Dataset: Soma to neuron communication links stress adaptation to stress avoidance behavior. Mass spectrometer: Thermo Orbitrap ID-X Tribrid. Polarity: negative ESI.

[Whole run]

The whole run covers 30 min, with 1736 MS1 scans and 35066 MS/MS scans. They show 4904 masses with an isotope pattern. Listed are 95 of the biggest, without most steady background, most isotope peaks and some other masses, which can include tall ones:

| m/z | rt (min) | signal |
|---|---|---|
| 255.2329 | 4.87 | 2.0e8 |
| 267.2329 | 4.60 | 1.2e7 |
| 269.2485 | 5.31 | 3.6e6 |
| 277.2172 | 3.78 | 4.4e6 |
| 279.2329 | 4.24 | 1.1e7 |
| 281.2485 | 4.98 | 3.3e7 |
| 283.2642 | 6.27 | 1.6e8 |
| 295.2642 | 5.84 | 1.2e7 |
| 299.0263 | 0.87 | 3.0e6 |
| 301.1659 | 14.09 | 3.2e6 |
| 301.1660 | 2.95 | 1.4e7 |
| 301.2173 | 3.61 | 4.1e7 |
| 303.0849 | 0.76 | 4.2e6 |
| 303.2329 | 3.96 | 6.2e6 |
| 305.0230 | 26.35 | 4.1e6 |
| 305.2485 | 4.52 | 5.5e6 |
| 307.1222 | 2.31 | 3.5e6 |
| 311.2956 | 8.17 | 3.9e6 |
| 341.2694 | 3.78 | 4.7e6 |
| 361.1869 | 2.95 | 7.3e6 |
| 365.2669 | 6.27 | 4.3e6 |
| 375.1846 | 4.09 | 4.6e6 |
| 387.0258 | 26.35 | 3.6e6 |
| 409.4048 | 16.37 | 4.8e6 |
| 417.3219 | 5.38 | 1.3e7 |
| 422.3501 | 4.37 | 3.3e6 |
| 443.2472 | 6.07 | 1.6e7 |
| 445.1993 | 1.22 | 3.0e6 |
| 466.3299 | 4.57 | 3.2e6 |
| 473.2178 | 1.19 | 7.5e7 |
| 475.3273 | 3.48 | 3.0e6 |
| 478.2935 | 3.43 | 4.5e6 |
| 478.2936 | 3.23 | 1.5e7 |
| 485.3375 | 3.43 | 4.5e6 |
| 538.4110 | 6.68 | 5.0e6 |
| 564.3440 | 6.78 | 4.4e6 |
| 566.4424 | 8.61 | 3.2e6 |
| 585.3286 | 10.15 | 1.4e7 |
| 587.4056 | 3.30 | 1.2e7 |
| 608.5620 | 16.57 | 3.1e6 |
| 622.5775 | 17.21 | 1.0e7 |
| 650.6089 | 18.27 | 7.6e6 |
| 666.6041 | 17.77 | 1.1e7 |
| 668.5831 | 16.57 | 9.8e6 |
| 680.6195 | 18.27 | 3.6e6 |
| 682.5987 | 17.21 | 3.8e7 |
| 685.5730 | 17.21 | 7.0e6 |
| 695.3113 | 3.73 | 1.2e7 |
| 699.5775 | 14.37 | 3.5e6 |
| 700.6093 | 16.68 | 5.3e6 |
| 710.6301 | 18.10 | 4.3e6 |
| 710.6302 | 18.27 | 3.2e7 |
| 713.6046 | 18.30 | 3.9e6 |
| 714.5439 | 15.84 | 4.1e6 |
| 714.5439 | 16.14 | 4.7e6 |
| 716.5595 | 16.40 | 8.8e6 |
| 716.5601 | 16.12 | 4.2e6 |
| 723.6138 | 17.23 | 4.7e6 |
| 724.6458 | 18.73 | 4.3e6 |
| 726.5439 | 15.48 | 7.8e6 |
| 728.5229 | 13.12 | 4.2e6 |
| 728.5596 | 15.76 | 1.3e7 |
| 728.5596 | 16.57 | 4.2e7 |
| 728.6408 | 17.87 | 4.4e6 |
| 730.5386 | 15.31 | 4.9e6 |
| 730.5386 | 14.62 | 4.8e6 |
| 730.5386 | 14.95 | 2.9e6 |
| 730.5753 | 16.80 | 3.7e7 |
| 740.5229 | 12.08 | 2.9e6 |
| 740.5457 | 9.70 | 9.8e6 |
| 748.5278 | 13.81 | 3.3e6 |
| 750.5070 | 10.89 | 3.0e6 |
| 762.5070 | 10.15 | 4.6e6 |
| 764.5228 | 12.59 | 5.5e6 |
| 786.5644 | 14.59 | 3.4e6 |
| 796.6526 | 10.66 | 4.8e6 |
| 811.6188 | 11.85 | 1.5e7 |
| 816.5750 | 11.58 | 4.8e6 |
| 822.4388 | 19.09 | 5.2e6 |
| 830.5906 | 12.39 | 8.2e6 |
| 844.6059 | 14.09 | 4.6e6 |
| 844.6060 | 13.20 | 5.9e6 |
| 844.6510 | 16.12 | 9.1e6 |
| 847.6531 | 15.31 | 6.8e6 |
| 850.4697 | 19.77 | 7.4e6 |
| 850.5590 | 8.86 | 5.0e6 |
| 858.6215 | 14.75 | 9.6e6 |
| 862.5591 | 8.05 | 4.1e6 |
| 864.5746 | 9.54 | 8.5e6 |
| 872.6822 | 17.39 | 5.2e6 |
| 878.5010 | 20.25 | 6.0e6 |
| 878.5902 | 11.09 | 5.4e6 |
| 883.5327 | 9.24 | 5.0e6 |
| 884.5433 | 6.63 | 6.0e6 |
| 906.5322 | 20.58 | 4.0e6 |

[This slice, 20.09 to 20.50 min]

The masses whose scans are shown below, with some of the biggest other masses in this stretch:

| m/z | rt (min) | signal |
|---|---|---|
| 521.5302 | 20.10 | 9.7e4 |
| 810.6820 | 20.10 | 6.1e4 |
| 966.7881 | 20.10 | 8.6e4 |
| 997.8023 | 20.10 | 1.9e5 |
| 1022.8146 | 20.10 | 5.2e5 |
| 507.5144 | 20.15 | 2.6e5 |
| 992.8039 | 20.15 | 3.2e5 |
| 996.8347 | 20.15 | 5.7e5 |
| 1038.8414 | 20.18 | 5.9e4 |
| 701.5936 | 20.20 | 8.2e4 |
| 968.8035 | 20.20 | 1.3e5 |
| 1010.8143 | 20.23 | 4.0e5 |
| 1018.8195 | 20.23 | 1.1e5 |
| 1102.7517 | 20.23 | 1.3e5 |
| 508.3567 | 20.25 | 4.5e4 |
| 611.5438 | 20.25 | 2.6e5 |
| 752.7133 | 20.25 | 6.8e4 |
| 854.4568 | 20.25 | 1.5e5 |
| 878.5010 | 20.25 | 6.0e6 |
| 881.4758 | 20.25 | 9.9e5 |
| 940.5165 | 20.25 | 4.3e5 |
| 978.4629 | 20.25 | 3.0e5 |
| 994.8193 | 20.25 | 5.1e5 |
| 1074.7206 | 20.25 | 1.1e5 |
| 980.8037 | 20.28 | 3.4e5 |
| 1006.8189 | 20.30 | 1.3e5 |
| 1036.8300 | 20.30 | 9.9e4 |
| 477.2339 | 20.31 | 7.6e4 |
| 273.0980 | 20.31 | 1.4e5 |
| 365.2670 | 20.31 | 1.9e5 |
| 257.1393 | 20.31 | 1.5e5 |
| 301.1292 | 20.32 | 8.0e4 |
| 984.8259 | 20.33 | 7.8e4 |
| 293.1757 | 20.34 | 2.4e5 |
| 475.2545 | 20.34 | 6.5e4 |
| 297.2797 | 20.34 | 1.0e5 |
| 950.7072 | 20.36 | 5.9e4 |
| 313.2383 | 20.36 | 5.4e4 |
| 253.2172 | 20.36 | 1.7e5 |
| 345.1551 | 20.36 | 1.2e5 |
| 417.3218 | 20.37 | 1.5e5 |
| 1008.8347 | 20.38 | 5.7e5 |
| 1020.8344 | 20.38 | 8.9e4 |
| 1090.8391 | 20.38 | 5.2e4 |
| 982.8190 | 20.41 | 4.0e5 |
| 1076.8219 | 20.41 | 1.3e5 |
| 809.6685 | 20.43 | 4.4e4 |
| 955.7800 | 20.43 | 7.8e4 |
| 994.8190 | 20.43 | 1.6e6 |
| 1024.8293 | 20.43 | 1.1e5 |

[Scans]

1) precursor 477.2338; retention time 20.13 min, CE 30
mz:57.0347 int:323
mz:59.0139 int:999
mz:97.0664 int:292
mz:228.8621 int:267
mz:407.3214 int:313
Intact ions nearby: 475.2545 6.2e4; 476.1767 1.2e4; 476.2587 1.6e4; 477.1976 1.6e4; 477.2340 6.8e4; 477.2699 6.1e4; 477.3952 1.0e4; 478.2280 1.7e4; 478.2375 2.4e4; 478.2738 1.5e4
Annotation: Best ion formula, uncertain: C22H37O11-. (p = 0.77) The spectrum may be mixed.
Fragment ions:
- 57.0347 C3H5O-
- 59.0139 C2H3O2-
- 97.0664 C6H9O-

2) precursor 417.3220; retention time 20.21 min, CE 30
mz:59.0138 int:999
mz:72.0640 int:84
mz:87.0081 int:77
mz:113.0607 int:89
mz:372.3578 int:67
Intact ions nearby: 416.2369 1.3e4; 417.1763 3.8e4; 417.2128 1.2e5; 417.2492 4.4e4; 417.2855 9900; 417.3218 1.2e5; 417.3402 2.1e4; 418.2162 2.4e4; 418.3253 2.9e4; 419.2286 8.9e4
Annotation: The ion is C23H45O6-. (p = 0.94).
Fragment ions:
- 59.0138 C2H3O2-
- 87.0081 C3H3O3-
- 113.0607 C6H9O2-

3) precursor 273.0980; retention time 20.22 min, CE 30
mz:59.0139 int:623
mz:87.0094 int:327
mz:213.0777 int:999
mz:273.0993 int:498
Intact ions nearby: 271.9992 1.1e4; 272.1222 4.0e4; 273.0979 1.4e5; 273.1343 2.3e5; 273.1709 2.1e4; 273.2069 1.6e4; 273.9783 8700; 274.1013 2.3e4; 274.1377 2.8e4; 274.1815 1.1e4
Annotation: The ion is C12H17O7-. (p = 0.99).
Fragment ions:
- 59.0139 C2H3O2-
- 87.0094 C3H3O3-
- 213.0777 C10H13O5- (loss of C2H4O2)
- 273.0993 C12H17O7- precursor

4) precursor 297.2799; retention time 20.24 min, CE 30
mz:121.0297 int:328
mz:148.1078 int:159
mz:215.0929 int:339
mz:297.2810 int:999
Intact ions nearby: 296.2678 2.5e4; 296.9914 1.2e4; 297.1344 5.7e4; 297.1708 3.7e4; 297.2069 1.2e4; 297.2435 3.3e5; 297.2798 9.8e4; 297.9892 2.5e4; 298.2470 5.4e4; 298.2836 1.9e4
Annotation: The ion is C19H37O2-. This scan alone may not settle the call. The spectrum may be mixed.

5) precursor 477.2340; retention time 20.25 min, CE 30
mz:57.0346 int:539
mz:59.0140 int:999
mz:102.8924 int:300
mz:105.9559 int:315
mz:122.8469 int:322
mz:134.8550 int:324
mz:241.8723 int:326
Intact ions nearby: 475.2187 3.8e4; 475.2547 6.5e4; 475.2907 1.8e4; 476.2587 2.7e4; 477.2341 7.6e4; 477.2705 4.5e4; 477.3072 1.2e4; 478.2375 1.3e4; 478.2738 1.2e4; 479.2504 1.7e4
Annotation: Best ion formula, uncertain: C22H37O11-. This scan alone may not settle the call.

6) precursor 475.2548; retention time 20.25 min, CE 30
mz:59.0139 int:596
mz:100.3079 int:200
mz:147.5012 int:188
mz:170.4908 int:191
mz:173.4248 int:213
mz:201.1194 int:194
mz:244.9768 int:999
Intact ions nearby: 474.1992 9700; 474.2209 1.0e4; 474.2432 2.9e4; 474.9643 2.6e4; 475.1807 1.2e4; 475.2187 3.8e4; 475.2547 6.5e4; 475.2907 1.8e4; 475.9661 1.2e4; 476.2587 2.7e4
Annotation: Best ion formula, uncertain: C23H39O10-. This ion alone may not settle the call. Much of the strong signal is not assigned to this ion. The spectrum may be mixed.

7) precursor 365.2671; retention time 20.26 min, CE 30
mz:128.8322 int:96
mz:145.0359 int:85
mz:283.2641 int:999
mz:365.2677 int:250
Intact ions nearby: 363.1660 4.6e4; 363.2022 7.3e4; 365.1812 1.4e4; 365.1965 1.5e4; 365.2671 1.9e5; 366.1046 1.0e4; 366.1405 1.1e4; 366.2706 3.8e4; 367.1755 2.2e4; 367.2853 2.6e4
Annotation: Best ion formula, uncertain: C20H38NaO4-. This ion alone may not settle the call. (p = 0.66).
Fragment ions:
- 283.2641 C18H35O2- (loss of C2H3NaO2)
- 365.2677 C20H38NaO4- precursor

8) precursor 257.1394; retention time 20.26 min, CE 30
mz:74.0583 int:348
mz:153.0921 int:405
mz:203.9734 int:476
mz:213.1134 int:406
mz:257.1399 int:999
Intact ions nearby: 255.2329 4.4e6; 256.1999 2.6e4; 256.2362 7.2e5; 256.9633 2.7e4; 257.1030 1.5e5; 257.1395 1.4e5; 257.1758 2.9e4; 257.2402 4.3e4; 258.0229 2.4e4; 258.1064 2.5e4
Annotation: The ion is C13H21O5-. This scan alone may not settle the call. The spectrum may be mixed.

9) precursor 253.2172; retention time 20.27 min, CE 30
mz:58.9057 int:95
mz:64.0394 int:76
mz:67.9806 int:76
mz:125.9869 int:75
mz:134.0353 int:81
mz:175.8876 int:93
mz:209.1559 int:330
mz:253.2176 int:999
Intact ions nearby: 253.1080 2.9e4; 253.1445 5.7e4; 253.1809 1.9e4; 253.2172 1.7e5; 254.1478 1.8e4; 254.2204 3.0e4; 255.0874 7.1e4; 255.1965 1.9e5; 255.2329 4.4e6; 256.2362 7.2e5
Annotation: Best ion formula, uncertain: C16H29O2-.

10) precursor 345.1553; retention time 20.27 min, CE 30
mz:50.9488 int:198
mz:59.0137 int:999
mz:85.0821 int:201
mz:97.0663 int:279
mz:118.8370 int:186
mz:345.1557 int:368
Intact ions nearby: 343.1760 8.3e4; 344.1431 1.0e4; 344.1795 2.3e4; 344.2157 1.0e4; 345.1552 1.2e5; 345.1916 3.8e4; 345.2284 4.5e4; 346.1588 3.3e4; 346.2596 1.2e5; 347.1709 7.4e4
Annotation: The ion is C16H25O8-. (p = 0.90).
Fragment ions:
- 59.0137 C2H3O2-
- 97.0663 C6H9O-
- 345.1557 C16H25O8- precursor

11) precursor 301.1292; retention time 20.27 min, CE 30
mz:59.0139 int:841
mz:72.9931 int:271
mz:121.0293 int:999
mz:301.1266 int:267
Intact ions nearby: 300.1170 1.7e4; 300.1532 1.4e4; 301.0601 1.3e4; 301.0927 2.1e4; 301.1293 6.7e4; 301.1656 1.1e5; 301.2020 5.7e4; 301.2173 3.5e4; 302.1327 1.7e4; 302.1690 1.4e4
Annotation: The ion is C14H21O7-. This scan alone may not settle the call. (p = 0.95) The spectrum may be mixed.
Fragment ions:
- 59.0139 C2H3O2-
- 72.9931 C2HO3-
- 121.0293 C7H5O2-
- 301.1266 C14H21O7- precursor

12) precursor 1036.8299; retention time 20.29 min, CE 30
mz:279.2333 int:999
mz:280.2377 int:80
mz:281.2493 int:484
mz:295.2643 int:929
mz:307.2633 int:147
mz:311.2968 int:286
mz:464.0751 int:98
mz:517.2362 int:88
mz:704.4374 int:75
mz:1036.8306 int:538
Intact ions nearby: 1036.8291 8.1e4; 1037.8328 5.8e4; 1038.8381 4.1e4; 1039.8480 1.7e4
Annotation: [M-H]- of C61H116NO9P; a weak lead is CCCCCC=CCC=CCCCCCCCC(=O)OC(COC(=O)CCCCCCCCCCCCCCCCCCC)COP(=O)(O)OCCNC(=O)CCCCCCCCCCCCCCCCC or something close to it. (p = 0.53). Class: Glycerophospholipids.
Candidates for C61H116NO9P [M-H]-, with the chance of each:
- CCCCCC=CCC=CCCCCCCCC(=O)OC(COC(=O)CCCCCCCCCCCCCCCCCCC)COP(=O)(O)OCCNC(=O)CCCCCCCCCCCCCCCCC: 25%
- CCCCCC=CCC=CCCCCCCCC(=O)OCC(COP(=O)(O)OCCNC(=O)CCCCCCCCCCCCCCCCC)OC(=O)CCCCCCCCCCCCCCCCCCC: 8%
- none of these: 67%
Fragment ions:
- 279.2333 C18H31O2-
- 281.2493 C18H33O2-
- 295.2643 C19H35O2-
- 307.2633 C20H35O2-
- 1036.8306 C61H115NO9P- precursor

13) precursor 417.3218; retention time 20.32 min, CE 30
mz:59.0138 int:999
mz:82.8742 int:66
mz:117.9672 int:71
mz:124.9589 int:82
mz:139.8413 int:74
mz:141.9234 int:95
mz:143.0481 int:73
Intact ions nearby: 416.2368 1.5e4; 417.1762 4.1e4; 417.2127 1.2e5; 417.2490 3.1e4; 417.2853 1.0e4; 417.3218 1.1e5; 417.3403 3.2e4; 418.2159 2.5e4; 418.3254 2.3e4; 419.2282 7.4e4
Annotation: Best ion formula, uncertain: C23H45O6-. (p = 0.65) The spectrum may be mixed.
Fragment ions:
- 59.0138 C2H3O2-

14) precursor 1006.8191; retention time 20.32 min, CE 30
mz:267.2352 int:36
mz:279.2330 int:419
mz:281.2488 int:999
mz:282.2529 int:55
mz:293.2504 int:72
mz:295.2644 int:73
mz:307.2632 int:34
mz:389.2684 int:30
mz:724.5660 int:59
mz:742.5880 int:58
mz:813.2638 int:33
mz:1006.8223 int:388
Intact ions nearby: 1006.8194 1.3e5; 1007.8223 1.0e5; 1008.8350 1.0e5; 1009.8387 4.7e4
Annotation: Best ion formula, uncertain: C60H113NO8P-. (p = 0.64).
Fragment ions:
- 279.2330 C18H31O2-
- 281.2488 C18H33O2-
- 295.2644 C19H35O2-
- 724.5660 C42H79NO6P-
- 1006.8223 C60H113NO8P- precursor

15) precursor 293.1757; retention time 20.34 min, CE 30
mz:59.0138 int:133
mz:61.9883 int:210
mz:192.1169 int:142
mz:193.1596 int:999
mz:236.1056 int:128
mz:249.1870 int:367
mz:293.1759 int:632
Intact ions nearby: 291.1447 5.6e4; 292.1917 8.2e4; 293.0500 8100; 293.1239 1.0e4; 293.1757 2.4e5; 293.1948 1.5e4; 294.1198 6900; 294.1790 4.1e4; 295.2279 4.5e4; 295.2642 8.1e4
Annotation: The ion is C17H25O4-. (p = 0.99).
Fragment ions:
- 59.0138 C2H3O2-
- 193.1596 C13H21O-
- 236.1056 C13H16O4-•
- 293.1759 C17H25O4- precursor

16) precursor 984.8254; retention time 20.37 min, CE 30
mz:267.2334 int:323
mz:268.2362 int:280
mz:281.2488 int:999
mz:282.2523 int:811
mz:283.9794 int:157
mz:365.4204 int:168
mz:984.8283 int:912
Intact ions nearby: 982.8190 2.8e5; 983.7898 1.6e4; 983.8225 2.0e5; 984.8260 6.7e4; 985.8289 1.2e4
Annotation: Best ion formula, uncertain: C58H113NO8P-. The selected precursor is its M+2 isotope peak.

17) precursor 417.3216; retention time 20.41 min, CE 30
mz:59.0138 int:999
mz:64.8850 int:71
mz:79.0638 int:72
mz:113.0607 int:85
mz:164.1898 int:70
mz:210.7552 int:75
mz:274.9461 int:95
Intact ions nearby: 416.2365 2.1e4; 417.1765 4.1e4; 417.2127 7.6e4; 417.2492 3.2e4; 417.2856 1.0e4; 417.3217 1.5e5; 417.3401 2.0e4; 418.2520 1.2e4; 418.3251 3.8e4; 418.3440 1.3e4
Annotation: Best ion formula, uncertain: C23H45O6-. (p = 0.86) The spectrum may be mixed.
Fragment ions:
- 59.0138 C2H3O2-
- 113.0607 C6H9O2-

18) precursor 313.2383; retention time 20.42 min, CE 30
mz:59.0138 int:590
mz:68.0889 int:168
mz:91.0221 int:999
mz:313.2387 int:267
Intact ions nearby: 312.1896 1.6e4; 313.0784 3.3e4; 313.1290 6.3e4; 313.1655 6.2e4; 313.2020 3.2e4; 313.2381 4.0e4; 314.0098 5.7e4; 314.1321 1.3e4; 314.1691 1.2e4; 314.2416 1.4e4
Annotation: Best ion formula, uncertain: C18H33O4-. Much of the strong signal is not assigned to this ion. The spectrum may be mixed.

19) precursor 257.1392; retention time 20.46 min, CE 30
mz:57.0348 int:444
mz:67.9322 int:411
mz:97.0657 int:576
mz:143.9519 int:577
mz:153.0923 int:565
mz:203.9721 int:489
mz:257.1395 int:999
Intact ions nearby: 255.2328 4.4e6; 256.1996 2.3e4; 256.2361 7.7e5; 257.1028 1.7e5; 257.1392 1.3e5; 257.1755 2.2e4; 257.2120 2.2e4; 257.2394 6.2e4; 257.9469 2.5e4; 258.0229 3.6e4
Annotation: Best ion formula, uncertain: C13H21O5-. (p = 0.65) The spectrum may be mixed.
Fragment ions:
- 57.0348 C3H5O-
- 97.0657 C6H9O-
- 153.0923 C9H13O2-
- 257.1395 C13H21O5- precursor

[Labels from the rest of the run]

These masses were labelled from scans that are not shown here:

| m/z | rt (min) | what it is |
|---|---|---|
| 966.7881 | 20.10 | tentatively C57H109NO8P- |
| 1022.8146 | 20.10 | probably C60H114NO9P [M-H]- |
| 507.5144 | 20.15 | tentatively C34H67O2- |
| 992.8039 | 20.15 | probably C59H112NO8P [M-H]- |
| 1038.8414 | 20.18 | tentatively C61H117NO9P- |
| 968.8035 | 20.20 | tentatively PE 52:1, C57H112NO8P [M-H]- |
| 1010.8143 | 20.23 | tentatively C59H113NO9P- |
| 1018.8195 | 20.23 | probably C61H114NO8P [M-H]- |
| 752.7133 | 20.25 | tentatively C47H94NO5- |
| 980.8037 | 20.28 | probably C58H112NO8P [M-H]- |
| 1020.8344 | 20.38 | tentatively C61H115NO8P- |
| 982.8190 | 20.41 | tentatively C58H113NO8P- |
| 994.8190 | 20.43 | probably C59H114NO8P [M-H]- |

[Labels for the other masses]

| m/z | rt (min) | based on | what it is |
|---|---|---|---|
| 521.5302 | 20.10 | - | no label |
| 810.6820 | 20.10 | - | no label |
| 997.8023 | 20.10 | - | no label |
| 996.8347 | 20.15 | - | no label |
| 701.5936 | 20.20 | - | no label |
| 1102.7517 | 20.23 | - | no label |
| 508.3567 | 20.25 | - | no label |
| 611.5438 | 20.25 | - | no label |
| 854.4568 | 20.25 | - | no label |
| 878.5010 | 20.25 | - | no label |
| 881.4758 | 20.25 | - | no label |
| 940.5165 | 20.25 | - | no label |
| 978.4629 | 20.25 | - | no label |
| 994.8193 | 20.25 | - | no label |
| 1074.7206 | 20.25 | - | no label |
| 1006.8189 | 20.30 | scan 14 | tentatively C60H113NO8P- |
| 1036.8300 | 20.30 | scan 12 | tentatively CCCCCC=CCC=CCCCCCCCC(=O)OC(COC(=O)CCCCCCCCCCCCCCCCCCC)COP(=O)(O)OCCNC(=O)CCCCCCCCCCCCCCCCC or an isomer, C61H116NO9P [M-H]- |
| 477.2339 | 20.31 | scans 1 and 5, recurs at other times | tentatively C22H37O11- (the spectrum may be mixed) (perhaps background, or a peak's tail) |
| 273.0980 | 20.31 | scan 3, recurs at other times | C12H17O7- (perhaps background, or a peak's tail) |
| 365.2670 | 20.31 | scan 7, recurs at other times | tentatively C20H38NaO4- (perhaps background, or a peak's tail) |
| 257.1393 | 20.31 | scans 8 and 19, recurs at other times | probably C13H21O5- (the spectrum may be mixed) (perhaps background, or a peak's tail) |
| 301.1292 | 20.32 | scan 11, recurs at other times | probably C14H21O7- (the spectrum may be mixed) (perhaps background, or a peak's tail) |
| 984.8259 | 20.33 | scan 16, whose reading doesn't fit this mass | no label |
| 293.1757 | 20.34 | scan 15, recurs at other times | C17H25O4- (perhaps background, or a peak's tail) |
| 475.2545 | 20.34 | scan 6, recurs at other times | tentatively C23H39O10- (the spectrum may be mixed) (perhaps background, or a peak's tail) |
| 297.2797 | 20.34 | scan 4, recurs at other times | probably C19H37O2- (the spectrum may be mixed) (perhaps background, or a peak's tail) |
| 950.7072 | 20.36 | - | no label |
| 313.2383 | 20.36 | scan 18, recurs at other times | tentatively C18H33O4- (the spectrum may be mixed) (perhaps background, or a peak's tail) |
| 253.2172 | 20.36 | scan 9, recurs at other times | tentatively C16H29O2- (perhaps background, or a peak's tail) |
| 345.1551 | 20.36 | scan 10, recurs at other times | C16H25O8- (perhaps background, or a peak's tail) |
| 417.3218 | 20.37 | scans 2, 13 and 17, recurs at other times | C23H45O6- (perhaps background, or a peak's tail) |
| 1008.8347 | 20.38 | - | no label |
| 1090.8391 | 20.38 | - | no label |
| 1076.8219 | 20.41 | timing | probably [M-H+CH3COONa]- of the molecule that gives 994.8190 (C59H114NO8P) |
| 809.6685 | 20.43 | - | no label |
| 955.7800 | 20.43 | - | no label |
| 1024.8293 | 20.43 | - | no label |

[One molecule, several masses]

- At 20.43 min, 2 masses probably come from one molecule, C59H114NO8P: 994.8190 [M-H]- and 1076.8219 [M-H+CH3COONa]-.